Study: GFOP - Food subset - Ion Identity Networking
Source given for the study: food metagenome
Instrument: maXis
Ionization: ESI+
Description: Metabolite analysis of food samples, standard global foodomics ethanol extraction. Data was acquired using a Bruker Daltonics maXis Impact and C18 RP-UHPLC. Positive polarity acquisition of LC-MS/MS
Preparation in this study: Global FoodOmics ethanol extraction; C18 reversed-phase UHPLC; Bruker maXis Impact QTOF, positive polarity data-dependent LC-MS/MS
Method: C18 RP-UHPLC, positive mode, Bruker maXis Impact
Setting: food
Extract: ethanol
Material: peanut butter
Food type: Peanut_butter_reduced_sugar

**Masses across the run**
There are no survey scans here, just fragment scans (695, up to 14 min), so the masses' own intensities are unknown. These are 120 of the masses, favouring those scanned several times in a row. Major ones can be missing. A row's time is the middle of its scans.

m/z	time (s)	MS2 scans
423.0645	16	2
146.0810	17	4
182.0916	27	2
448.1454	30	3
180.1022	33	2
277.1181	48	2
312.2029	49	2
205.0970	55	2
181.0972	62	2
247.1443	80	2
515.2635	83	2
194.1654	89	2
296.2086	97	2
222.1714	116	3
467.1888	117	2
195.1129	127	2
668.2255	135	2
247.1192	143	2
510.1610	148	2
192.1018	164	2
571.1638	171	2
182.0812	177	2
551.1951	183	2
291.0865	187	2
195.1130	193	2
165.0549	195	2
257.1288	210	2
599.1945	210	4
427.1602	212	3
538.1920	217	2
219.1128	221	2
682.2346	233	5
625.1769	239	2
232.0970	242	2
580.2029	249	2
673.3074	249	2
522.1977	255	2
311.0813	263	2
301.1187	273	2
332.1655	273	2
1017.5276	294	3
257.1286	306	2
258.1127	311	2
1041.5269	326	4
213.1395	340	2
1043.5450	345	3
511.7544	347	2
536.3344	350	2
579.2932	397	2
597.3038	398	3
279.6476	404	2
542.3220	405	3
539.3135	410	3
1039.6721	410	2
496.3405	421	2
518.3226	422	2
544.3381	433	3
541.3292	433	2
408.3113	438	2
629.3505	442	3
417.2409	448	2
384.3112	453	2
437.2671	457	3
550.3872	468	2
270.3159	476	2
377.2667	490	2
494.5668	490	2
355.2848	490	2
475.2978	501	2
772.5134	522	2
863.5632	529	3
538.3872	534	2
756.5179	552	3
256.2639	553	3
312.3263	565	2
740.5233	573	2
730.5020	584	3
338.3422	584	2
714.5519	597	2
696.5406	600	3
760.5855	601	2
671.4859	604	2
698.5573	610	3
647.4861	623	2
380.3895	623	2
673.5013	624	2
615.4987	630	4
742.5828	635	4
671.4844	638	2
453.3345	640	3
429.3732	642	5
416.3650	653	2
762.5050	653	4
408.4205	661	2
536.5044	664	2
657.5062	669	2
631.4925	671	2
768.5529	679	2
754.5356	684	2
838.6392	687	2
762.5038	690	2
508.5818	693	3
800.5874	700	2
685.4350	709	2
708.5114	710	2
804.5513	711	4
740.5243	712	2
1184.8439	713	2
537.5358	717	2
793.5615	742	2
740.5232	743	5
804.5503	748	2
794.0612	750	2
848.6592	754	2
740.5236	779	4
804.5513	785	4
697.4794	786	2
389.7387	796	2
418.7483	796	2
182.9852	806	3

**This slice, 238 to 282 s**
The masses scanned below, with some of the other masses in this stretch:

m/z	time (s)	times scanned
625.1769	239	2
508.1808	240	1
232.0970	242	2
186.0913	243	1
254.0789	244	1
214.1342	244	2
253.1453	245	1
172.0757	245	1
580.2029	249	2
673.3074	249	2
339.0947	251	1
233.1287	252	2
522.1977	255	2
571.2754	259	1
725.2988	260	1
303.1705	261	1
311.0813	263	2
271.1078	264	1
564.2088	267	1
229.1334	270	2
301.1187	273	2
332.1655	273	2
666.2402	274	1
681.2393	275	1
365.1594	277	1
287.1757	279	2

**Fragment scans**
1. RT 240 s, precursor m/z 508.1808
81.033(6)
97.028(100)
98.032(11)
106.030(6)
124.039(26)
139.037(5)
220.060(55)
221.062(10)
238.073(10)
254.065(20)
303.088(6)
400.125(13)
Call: Small ions: 97.028 C5H5O2+. No confident formula. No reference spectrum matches.

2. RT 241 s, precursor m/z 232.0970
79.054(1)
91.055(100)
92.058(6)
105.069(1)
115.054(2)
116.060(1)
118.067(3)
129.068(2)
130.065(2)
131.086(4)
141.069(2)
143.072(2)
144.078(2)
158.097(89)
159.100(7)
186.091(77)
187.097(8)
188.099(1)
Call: C13H14NO3+; most likely C13H13NO3 as [M+H]+. No structure assigned. Confidence 0.86.
Assigned peaks:
m/z 91.055 C7H7+
m/z 158.097 C11H12N+ (C2H2O3 lost)
m/z 186.091 C12H12NO+ (CH2O2 lost)
Chance of each structure for C13H13NO3 [M+H]+:
O=C(O)C(Cc1ccccc1)N1CC=CC1=O (in silico) 0.09
O=C(O)C1CCC(=O)N1C=Cc1ccccc1 (in silico) 0.04
1-benzyl-3-oxa-8-azabicyclo[3.2.1]octane-2,4-dione, O=C1OC(=O)C2(Cc3ccccc3)CCC1N2 0.04
other 0.83

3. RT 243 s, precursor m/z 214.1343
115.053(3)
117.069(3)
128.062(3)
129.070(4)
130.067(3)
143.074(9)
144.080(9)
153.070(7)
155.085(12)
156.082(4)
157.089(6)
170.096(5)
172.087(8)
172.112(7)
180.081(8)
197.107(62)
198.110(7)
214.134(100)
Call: C13H16N3+; most likely C13H15N3 as [M+H]+. No structure assigned. Confidence 0.99.
Assigned peaks:
m/z 115.053 C9H7+ (C4H9N3 lost)
m/z 117.069 C9H9+ (C4H7N3 lost)
m/z 129.070 C10H9+ (C3H7N3 lost)
m/z 143.074 C10H9N+•
m/z 144.080 C10H10N+ (C3H6N2 lost)
m/z 153.070 C12H9+ (CH7N3 lost)
m/z 155.085 C12H11+ (CH5N3 lost)
m/z 170.096 C12H12N+ (CH4N2 lost)
m/z 172.087 C10H10N3+ (C3H6 lost)
m/z 172.112 C12H14N+ (CH2N2 lost)
m/z 197.107 C13H13N2+ (NH3 lost)
m/z 214.134 precursor

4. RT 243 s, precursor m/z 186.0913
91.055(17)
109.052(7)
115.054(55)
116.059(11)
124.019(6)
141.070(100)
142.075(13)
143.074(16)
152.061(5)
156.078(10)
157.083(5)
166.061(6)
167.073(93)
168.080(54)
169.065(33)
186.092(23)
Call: Composition C12H12NO+; not identified further. Confidence 1.00.
Assigned peaks:
m/z 91.055 C7H7+ (C5H5NO lost)
m/z 115.054 C9H7+ (C3H5NO lost)
m/z 141.070 C11H9+ (CH3NO lost)
m/z 167.073 C12H9N+•
m/z 168.080 C12H10N+ (H2O lost)
m/z 169.065 C12H9O+ (NH3 lost)
m/z 186.092 precursor

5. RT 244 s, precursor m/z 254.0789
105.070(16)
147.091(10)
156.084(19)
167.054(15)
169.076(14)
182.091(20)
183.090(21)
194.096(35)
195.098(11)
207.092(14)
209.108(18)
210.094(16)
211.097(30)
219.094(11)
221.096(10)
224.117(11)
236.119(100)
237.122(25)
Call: Comes out with scan 2, and the two masses fit one molecule, C13H13NO3, as [M+H]+ there and [M+Na]+ here. That would make the ion C13H13NNaO3+.

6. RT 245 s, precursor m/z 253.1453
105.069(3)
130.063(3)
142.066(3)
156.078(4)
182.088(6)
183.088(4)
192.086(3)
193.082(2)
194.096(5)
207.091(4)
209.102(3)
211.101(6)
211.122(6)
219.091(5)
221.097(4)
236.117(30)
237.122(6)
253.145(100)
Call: Precursor loses NH3 to 236.117. Candidate ion formulas, none certain: C15H17N4+ 0.78. The first would be C15H16N4 as [M+H]+. Assuming C15H17N4+: fragments: 236.117 C15H14N3+, 207.091 C14H11N2+, 194.096 C14H12N+, 105.069 C8H9+. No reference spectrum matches.

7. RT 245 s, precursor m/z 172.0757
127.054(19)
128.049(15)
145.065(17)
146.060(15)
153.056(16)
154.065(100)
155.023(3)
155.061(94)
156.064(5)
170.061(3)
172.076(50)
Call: C11H10NO+; most likely C11H9NO as [M+H]+. No structure assigned. Confidence 1.00.
Assigned peaks:
m/z 127.054 C10H7+ (CH3NO lost)
m/z 128.049 C9H6N+ (C2H4O lost)
m/z 145.065 C10H9O+ (HCN lost)
m/z 146.060 C9H8NO+ (C2H2 lost)
m/z 154.065 C11H8N+ (H2O lost)
m/z 172.076 precursor
Chance of each structure for C11H9NO [M+H]+:
6-phenyl-1H-pyridin-2-one, O=c1cccc(-c2ccccc2)[nH]1 0.08
5-phenyl-1H-pyridin-2-one, O=c1ccc(-c2ccccc2)c[nH]1 0.05
other 0.87

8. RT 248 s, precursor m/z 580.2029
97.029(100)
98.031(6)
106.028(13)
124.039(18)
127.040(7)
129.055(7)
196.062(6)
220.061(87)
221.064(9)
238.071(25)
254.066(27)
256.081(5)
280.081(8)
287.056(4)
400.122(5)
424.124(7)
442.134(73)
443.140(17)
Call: C27H34NO13+; most likely C27H33NO13 as [M+H]+. No structure assigned. Confidence 0.85.
Assigned peaks:
m/z 97.029 C5H5O2+
m/z 106.028 C6H4NO+
m/z 124.039 C6H6NO2+
m/z 129.055 C6H9O3+
m/z 220.061 C11H10NO4+
m/z 238.071 C11H12NO5+
m/z 254.066 C11H12NO6+
m/z 256.081 C11H14NO6+
m/z 280.081 C13H14NO6+
m/z 287.056 C15H11O6+
m/z 400.122 C17H22NO10+
m/z 424.124 C19H22NO10+
m/z 442.134 C19H24NO11+

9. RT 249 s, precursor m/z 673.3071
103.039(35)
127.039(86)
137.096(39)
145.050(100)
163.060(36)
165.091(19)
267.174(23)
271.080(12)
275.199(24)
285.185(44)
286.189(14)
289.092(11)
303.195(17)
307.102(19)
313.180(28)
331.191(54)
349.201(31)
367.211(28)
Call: C32H49O15+; most likely C32H48O15 as [M+H]+. No structure assigned. Confidence 0.81.
Assigned peaks:
m/z 103.039 C4H7O3+
m/z 127.039 C6H7O3+
m/z 137.096 C9H13O+
m/z 145.050 C6H9O4+
m/z 163.060 C6H11O5+
m/z 165.091 C10H13O2+
m/z 267.174 C19H23O+
m/z 271.080 C12H15O7+
m/z 285.185 C19H25O2+
m/z 289.092 C12H17O8+
m/z 303.195 C19H27O3+
m/z 307.102 C12H19O9+
m/z 313.180 C20H25O3+
m/z 331.191 C20H27O4+
m/z 349.201 C20H29O5+
m/z 367.211 C20H31O6+

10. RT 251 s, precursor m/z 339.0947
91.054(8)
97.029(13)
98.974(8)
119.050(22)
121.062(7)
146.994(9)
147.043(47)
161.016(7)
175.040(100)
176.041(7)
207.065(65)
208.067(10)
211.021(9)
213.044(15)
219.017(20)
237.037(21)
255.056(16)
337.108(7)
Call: Small ions: 97.029 C5H5O2+, 91.054 C7H7+. No confident formula. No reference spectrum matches.

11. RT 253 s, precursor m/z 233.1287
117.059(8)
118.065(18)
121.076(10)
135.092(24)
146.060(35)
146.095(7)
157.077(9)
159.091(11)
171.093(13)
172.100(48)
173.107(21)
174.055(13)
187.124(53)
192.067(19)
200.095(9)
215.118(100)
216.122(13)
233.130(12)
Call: C13H17N2O2+; most likely C13H16N2O2 as [M+H]+. No structure assigned. Confidence 0.95.
Assigned peaks:
m/z 118.065 C8H8N+
m/z 121.076 C7H9N2+
m/z 135.092 C8H11N2+ (C5H6O2 lost)
m/z 146.060 C9H8NO+ (C4H9NO lost)
m/z 157.077 C10H9N2+ (C3H8O2 lost)
m/z 159.091 C10H11N2+ (C3H6O2 lost)
m/z 174.055 C10H8NO2+ (C3H9N lost)
m/z 187.124 C12H15N2+ (CH2O2 lost)
m/z 215.118 C13H15N2O+ (H2O lost)
m/z 233.130 precursor
Chance of each structure for C13H16N2O2 [M+H]+:
Cc1nc(C)c(Cc2ccc(CO)o2)nc1C (in silico) 0.12
1-(furan-2-yl)-2-(3,5,6-trimethylpyrazin-2-yl)ethanol, Cc1nc(C)c(CC(O)c2ccco2)nc1C 0.04
other 0.84

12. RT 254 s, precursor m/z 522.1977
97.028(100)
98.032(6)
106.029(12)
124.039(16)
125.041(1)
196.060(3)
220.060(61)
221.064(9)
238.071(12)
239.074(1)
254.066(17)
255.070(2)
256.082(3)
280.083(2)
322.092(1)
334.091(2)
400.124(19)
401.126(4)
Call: C25H32NO11+; most likely C25H31NO11 as [M+H]+. No structure assigned. Confidence 0.96.
Assigned peaks:
m/z 97.028 C5H5O2+
m/z 106.029 C6H4NO+
m/z 124.039 C6H6NO2+
m/z 220.060 C11H10NO4+
m/z 238.071 C11H12NO5+
m/z 254.066 C11H12NO6+
m/z 400.124 C17H22NO10+
Chance of each structure for C25H31NO11 [M+H]+:
O=C(OCC1(O)COC(OC2C(OCCc3ccccc3)OC(CO)C(O)C2O)C1O)c1cccnc1 (in silico) 0.17
other 0.83

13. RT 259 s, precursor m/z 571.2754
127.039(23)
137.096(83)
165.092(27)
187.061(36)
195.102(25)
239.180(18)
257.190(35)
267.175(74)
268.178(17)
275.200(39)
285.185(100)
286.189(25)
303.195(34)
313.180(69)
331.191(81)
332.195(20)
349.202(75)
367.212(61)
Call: C28H43O12+; most likely C28H42O12 as [M+H]+. No structure assigned. Confidence 0.95.
Assigned peaks:
m/z 127.039 C6H7O3+
m/z 137.096 C9H13O+
m/z 165.092 C10H13O2+
m/z 187.061 C8H11O5+
m/z 195.102 C11H15O3+
m/z 239.180 C18H23+
m/z 257.190 C18H25O+
m/z 267.175 C19H23O+
m/z 275.200 C18H27O2+
m/z 285.185 C19H25O2+
m/z 303.195 C19H27O3+
m/z 313.180 C20H25O3+
m/z 331.191 C20H27O4+
m/z 349.202 C20H29O5+
m/z 367.212 C20H31O6+

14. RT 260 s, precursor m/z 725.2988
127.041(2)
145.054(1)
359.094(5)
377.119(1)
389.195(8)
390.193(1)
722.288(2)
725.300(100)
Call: Ion formula probably C33H50NaO16+. Confidence 0.71.
Assigned peaks:
m/z 359.094 C13H20NaO10+
m/z 725.300 precursor

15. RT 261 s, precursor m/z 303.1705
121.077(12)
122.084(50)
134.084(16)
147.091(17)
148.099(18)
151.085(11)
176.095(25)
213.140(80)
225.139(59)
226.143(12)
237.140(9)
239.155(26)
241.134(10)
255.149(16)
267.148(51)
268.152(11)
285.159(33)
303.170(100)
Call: C17H23N2O3+; most likely C17H22N2O3 as [M+H]+. No structure assigned. Confidence 0.96.
Assigned peaks:
m/z 121.077 C7H9N2+
m/z 122.084 C7H10N2+•
m/z 134.084 C8H10N2+•
m/z 147.091 C9H11N2+
m/z 148.099 C9H12N2+•
m/z 176.095 C10H12N2O+•
m/z 225.139 C15H17N2+ (C2H6O3 lost)
m/z 239.155 C16H19N2+ (CH2O2 + H2O lost)
m/z 241.134 C15H17N2O+ (C2H6O2 lost)
m/z 255.149 C16H19N2O+ (CH4O2 lost)
m/z 267.148 C17H19N2O+ (2 H2O lost)
m/z 285.159 C17H21N2O2+ (H2O lost)
m/z 303.170 precursor

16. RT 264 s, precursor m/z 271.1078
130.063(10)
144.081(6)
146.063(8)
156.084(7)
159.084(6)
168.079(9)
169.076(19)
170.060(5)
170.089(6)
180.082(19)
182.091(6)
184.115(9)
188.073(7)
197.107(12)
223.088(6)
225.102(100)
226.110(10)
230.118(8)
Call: Precursor loses CH2O2 to 225.102, C2H2O3 to 197.107. Candidate ion formulas, none certain: C15H15N2O3+ 0.89. The first would be C15H14N2O3 as [M+H]+. Assuming C15H15N2O3+: assigned ions: 225.102 C14H13N2O+, 197.107 C13H13N2+, 170.060 C11H8NO+, 169.076 C11H9N2+, 144.081 C10H10N+. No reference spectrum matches.

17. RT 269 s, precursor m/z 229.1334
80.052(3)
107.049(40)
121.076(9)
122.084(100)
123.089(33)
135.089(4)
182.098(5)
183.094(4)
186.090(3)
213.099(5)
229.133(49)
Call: C14H17N2O+; most likely C14H16N2O as [M+H]+. No structure assigned. Confidence 0.99.
Assigned peaks:
m/z 107.049 C7H7O+
m/z 121.076 C7H9N2+
m/z 122.084 C7H10N2+•
m/z 229.133 precursor

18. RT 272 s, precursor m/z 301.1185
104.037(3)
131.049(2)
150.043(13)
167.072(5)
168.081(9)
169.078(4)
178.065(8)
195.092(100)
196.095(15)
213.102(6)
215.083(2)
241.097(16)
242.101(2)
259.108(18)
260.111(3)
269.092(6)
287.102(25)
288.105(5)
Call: C16H17N2O4+; most likely C16H16N2O4 as [M+H]+. No structure assigned. Confidence 1.00.
Assigned peaks:
m/z 150.043 C7H6N2O2+•
m/z 168.081 C12H10N+
m/z 178.065 C13H8N+
m/z 195.092 C13H11N2+
m/z 213.102 C13H13N2O+ (C3H4O3 lost)
m/z 241.097 C14H13N2O2+ (C2H4O2 lost)
m/z 259.108 C14H15N2O3+ (C2H2O lost)
m/z 269.092 C15H13N2O3+ (CH4O lost)
m/z 287.102 C15H15N2O4+ (CH2 lost)
Chance of each structure for C16H16N2O4 [M+H]+:
COC(=O)c1ccc(NC(Cc2ccccc2)C(=O)O)cn1 (in silico) 0.22
other 0.78

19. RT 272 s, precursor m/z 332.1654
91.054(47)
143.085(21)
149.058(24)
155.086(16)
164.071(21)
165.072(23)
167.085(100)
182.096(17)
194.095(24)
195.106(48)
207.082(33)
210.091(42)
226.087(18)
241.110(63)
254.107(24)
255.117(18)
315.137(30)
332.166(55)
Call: Small ions: 155.086 C12H11+, 143.085 C11H11+, 91.054 C7H7+. Often a marker: 91.054 (benzyl or tropylium); isomers are possible. Candidate ion formulas, none certain: C14H26N3O4S+ 0.17. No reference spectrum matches.

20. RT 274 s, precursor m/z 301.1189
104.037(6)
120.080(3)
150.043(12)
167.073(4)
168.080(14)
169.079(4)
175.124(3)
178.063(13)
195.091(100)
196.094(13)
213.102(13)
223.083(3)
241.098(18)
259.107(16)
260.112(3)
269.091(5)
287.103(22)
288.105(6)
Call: C16H17N2O4+; most likely C16H16N2O4 as [M+H]+. No structure assigned. Confidence 0.98. Class: Carboxylic acids and derivatives.
Assigned peaks:
m/z 150.043 C7H6N2O2+•
m/z 168.080 C12H10N+
m/z 178.063 C10H10O3+•
m/z 195.091 C13H11N2+
m/z 213.102 C13H13N2O+ (C3H4O3 lost)
m/z 241.098 C14H13N2O2+ (C2H4O2 lost)
m/z 259.107 C14H15N2O3+ (C2H2O lost)
m/z 269.091 C15H13N2O3+ (CH4O lost)
m/z 287.103 C15H15N2O4+ (CH2 lost)
Chance of each structure for C16H16N2O4 [M+H]+:
COC(=O)c1ccc(NC(Cc2ccccc2)C(=O)O)cn1 (in silico) 0.22
other 0.78

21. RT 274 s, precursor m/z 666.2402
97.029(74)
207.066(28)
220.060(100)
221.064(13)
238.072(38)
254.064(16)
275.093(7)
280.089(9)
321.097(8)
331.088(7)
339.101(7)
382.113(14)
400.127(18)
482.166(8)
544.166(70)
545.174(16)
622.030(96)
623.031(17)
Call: Ion formula probably C31H40NO15+. Confidence 0.53.
Assigned peaks:
m/z 97.029 C5H5O2+
m/z 207.066 C11H11O4+
m/z 220.060 C11H10NO4+
m/z 321.097 C16H17O7+
m/z 331.088 C10H19O12+
m/z 339.101 C23H15O3+
m/z 382.113 C17H20NO9+
m/z 482.166 C22H28NO11+
m/z 544.166 C23H30NO14+
m/z 545.174 C23H31NO14+•

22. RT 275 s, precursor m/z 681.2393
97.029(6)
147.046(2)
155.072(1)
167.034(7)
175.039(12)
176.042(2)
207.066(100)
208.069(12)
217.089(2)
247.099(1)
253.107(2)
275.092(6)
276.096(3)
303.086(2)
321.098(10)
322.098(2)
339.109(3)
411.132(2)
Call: Ion formula probably C32H41O16+. Confidence 0.89.
Assigned peaks:
m/z 97.029 C5H5O2+
m/z 167.034 C8H7O4+
m/z 175.039 C10H7O3+
m/z 207.066 C11H11O4+
m/z 275.092 C15H15O5+
m/z 321.098 C16H17O7+

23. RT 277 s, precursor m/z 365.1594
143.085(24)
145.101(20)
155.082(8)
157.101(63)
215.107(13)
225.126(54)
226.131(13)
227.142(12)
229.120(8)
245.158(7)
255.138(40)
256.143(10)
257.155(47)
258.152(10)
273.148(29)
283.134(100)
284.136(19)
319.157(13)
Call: C19H25O7+; most likely C19H24O7 as [M+H]+. No structure assigned. Confidence 0.86.
Assigned peaks:
m/z 143.085 C11H11+
m/z 145.101 C11H13+
m/z 157.101 C12H13+
m/z 215.107 C14H15O2+
m/z 225.126 C16H17O+
m/z 227.142 C16H19O+
m/z 255.138 C17H19O2+
m/z 273.148 C17H21O3+ (C2H4O4 lost)

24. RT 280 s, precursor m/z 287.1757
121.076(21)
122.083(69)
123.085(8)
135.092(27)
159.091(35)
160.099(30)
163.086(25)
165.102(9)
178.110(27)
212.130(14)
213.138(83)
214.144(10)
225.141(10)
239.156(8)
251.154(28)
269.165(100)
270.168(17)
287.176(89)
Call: C17H23N2O2+; most likely C17H22N2O2 as [M+H]+. No structure assigned. Confidence 0.99.
Assigned peaks:
m/z 121.076 C7H9N2+
m/z 122.083 C7H10N2+•
m/z 135.092 C8H11N2+
m/z 159.091 C10H11N2+
m/z 160.099 C10H12N2+•
m/z 163.086 C9H11N2O+
m/z 165.102 C9H13N2O+
m/z 178.110 C10H14N2O+•
m/z 212.130 C14H16N2+•
m/z 213.138 C14H17N2+ (C3H6O2 lost)
m/z 251.154 C17H19N2+ (2 H2O lost)
m/z 269.165 C17H21N2O+ (H2O lost)
m/z 287.176 precursor

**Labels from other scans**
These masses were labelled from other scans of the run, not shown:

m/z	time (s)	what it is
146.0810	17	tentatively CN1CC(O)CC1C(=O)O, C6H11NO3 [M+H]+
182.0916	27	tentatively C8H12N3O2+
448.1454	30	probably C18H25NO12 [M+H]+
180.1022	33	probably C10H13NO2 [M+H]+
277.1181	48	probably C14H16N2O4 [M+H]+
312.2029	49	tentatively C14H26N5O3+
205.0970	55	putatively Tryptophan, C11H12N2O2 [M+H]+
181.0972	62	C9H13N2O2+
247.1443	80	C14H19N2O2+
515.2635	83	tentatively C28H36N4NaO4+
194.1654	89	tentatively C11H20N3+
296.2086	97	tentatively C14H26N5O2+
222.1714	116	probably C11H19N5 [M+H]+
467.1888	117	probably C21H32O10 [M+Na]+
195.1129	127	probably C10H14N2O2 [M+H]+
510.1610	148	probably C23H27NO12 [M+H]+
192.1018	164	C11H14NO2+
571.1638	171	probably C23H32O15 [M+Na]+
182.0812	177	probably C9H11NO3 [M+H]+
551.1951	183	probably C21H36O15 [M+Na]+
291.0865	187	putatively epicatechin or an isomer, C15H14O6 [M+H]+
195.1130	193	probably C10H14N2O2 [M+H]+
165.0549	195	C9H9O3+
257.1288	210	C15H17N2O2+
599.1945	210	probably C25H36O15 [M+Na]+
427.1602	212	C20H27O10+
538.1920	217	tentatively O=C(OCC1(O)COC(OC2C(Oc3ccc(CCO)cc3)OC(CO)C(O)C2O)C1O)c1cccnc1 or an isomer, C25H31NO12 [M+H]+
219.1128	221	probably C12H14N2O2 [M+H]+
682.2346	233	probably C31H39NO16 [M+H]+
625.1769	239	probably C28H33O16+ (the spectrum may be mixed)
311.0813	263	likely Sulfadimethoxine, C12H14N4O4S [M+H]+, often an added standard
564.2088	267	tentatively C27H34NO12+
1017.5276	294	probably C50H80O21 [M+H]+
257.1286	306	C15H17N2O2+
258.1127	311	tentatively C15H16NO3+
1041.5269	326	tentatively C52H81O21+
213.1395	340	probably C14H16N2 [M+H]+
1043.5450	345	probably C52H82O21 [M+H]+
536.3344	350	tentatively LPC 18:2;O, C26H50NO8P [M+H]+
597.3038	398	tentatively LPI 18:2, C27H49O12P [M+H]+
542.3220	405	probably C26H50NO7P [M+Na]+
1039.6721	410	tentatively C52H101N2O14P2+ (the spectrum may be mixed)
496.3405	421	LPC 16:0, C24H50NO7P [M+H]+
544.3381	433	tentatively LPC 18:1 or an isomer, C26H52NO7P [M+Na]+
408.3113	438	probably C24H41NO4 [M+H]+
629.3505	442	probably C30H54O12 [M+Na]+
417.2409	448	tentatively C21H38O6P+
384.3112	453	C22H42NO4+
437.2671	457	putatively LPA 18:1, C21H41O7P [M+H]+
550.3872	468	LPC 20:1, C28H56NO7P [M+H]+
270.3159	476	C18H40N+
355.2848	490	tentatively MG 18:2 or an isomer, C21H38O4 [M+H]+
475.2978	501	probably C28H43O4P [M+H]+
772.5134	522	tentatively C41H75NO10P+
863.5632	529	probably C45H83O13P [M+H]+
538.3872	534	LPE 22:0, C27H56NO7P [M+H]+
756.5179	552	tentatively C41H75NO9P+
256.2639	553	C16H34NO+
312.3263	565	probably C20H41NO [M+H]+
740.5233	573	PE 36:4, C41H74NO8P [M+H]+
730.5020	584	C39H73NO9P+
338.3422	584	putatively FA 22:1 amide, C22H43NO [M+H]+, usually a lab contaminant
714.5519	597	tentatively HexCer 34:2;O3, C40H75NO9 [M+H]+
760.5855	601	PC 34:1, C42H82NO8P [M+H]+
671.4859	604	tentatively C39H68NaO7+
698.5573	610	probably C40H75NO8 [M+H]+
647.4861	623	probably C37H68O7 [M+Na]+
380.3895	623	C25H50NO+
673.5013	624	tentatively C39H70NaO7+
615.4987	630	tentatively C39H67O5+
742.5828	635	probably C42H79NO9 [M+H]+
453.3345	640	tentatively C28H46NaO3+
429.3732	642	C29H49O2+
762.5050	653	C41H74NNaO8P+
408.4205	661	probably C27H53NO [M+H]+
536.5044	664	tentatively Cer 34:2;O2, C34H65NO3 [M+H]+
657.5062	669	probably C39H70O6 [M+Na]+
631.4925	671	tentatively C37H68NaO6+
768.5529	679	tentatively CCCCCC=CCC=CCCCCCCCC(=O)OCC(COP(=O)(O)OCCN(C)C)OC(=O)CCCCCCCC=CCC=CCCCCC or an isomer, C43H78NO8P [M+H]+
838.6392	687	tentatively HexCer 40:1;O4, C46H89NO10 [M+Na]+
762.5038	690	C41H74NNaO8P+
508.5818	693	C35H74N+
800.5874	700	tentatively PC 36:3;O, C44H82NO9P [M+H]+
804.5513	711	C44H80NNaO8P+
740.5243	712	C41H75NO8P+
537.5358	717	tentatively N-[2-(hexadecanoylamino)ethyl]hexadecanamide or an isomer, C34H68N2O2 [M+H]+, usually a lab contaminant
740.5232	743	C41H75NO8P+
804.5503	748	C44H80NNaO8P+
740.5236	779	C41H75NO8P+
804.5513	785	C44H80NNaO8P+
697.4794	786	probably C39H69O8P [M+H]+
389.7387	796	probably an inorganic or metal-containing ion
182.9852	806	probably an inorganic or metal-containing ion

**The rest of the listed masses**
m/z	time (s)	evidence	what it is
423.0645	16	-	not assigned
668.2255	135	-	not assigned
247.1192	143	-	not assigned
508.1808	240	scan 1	not assigned
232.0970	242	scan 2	probably C13H13NO3 [M+H]+
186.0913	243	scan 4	C12H12NO+
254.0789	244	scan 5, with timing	probably [M+Na]+ of the molecule that gives 232.0970 (C13H13NO3)
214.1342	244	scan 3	probably C13H15N3 [M+H]+
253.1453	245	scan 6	not assigned
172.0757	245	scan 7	probably C11H9NO [M+H]+
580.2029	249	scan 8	probably C27H33NO13 [M+H]+
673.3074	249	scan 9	probably C32H48O15 [M+H]+
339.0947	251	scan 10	not assigned
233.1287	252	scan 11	probably C13H16N2O2 [M+H]+
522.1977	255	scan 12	probably C25H31NO11 [M+H]+
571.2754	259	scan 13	probably C28H42O12 [M+H]+
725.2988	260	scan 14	tentatively C33H50NaO16+
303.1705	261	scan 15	probably C17H22N2O3 [M+H]+
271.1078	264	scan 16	not assigned
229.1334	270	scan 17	probably C14H16N2O [M+H]+
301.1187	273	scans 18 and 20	probably C16H16N2O4 [M+H]+
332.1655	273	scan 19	not assigned
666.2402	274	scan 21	tentatively C31H40NO15+
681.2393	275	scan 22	tentatively C32H41O16+
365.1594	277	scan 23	probably C19H24O7 [M+H]+
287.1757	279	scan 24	probably C17H22N2O2 [M+H]+
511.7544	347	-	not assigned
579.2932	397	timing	probably [M+H-H2O]+ of the molecule that gives 597.3038 (tentatively LPI 18:2)
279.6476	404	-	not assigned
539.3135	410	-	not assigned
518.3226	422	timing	probably [M+Na]+ of the molecule that gives 496.3405 (LPC 16:0)
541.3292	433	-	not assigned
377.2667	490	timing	probably [M+Na]+ of the molecule that gives 355.2848 (tentatively MG 18:2 or an isomer)
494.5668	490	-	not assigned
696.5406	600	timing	probably [M+H-H2O]+ of the molecule that gives 714.5519 (tentatively HexCer 34:2;O3)
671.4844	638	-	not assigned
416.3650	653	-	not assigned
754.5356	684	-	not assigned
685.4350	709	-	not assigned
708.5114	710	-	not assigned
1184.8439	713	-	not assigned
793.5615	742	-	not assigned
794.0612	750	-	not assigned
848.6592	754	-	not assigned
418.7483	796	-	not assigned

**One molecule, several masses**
- At 242 s, 2 masses probably come from one molecule, C13H13NO3: 232.0970 [M+H]+ and 254.0789 [M+Na]+.
- At 398 s, 2 masses probably come from one molecule, tentatively LPI 18:2 (C27H49O12P): 597.3038 [M+H]+ and 579.2932 [M+H-H2O]+.
- At 421 s, 2 masses probably come from one molecule, LPC 16:0 (C24H50NO7P): 496.3405 [M+H]+ and 518.3226 [M+Na]+.
- At 490 s, 2 masses probably come from one molecule, tentatively MG 18:2 or an isomer (C21H38O4): 355.2848 [M+H]+ and 377.2667 [M+Na]+.
- At 597 s, 2 masses probably come from one molecule, tentatively HexCer 34:2;O3 (C40H75NO9): 714.5519 [M+H]+ and 696.5406 [M+H-H2O]+.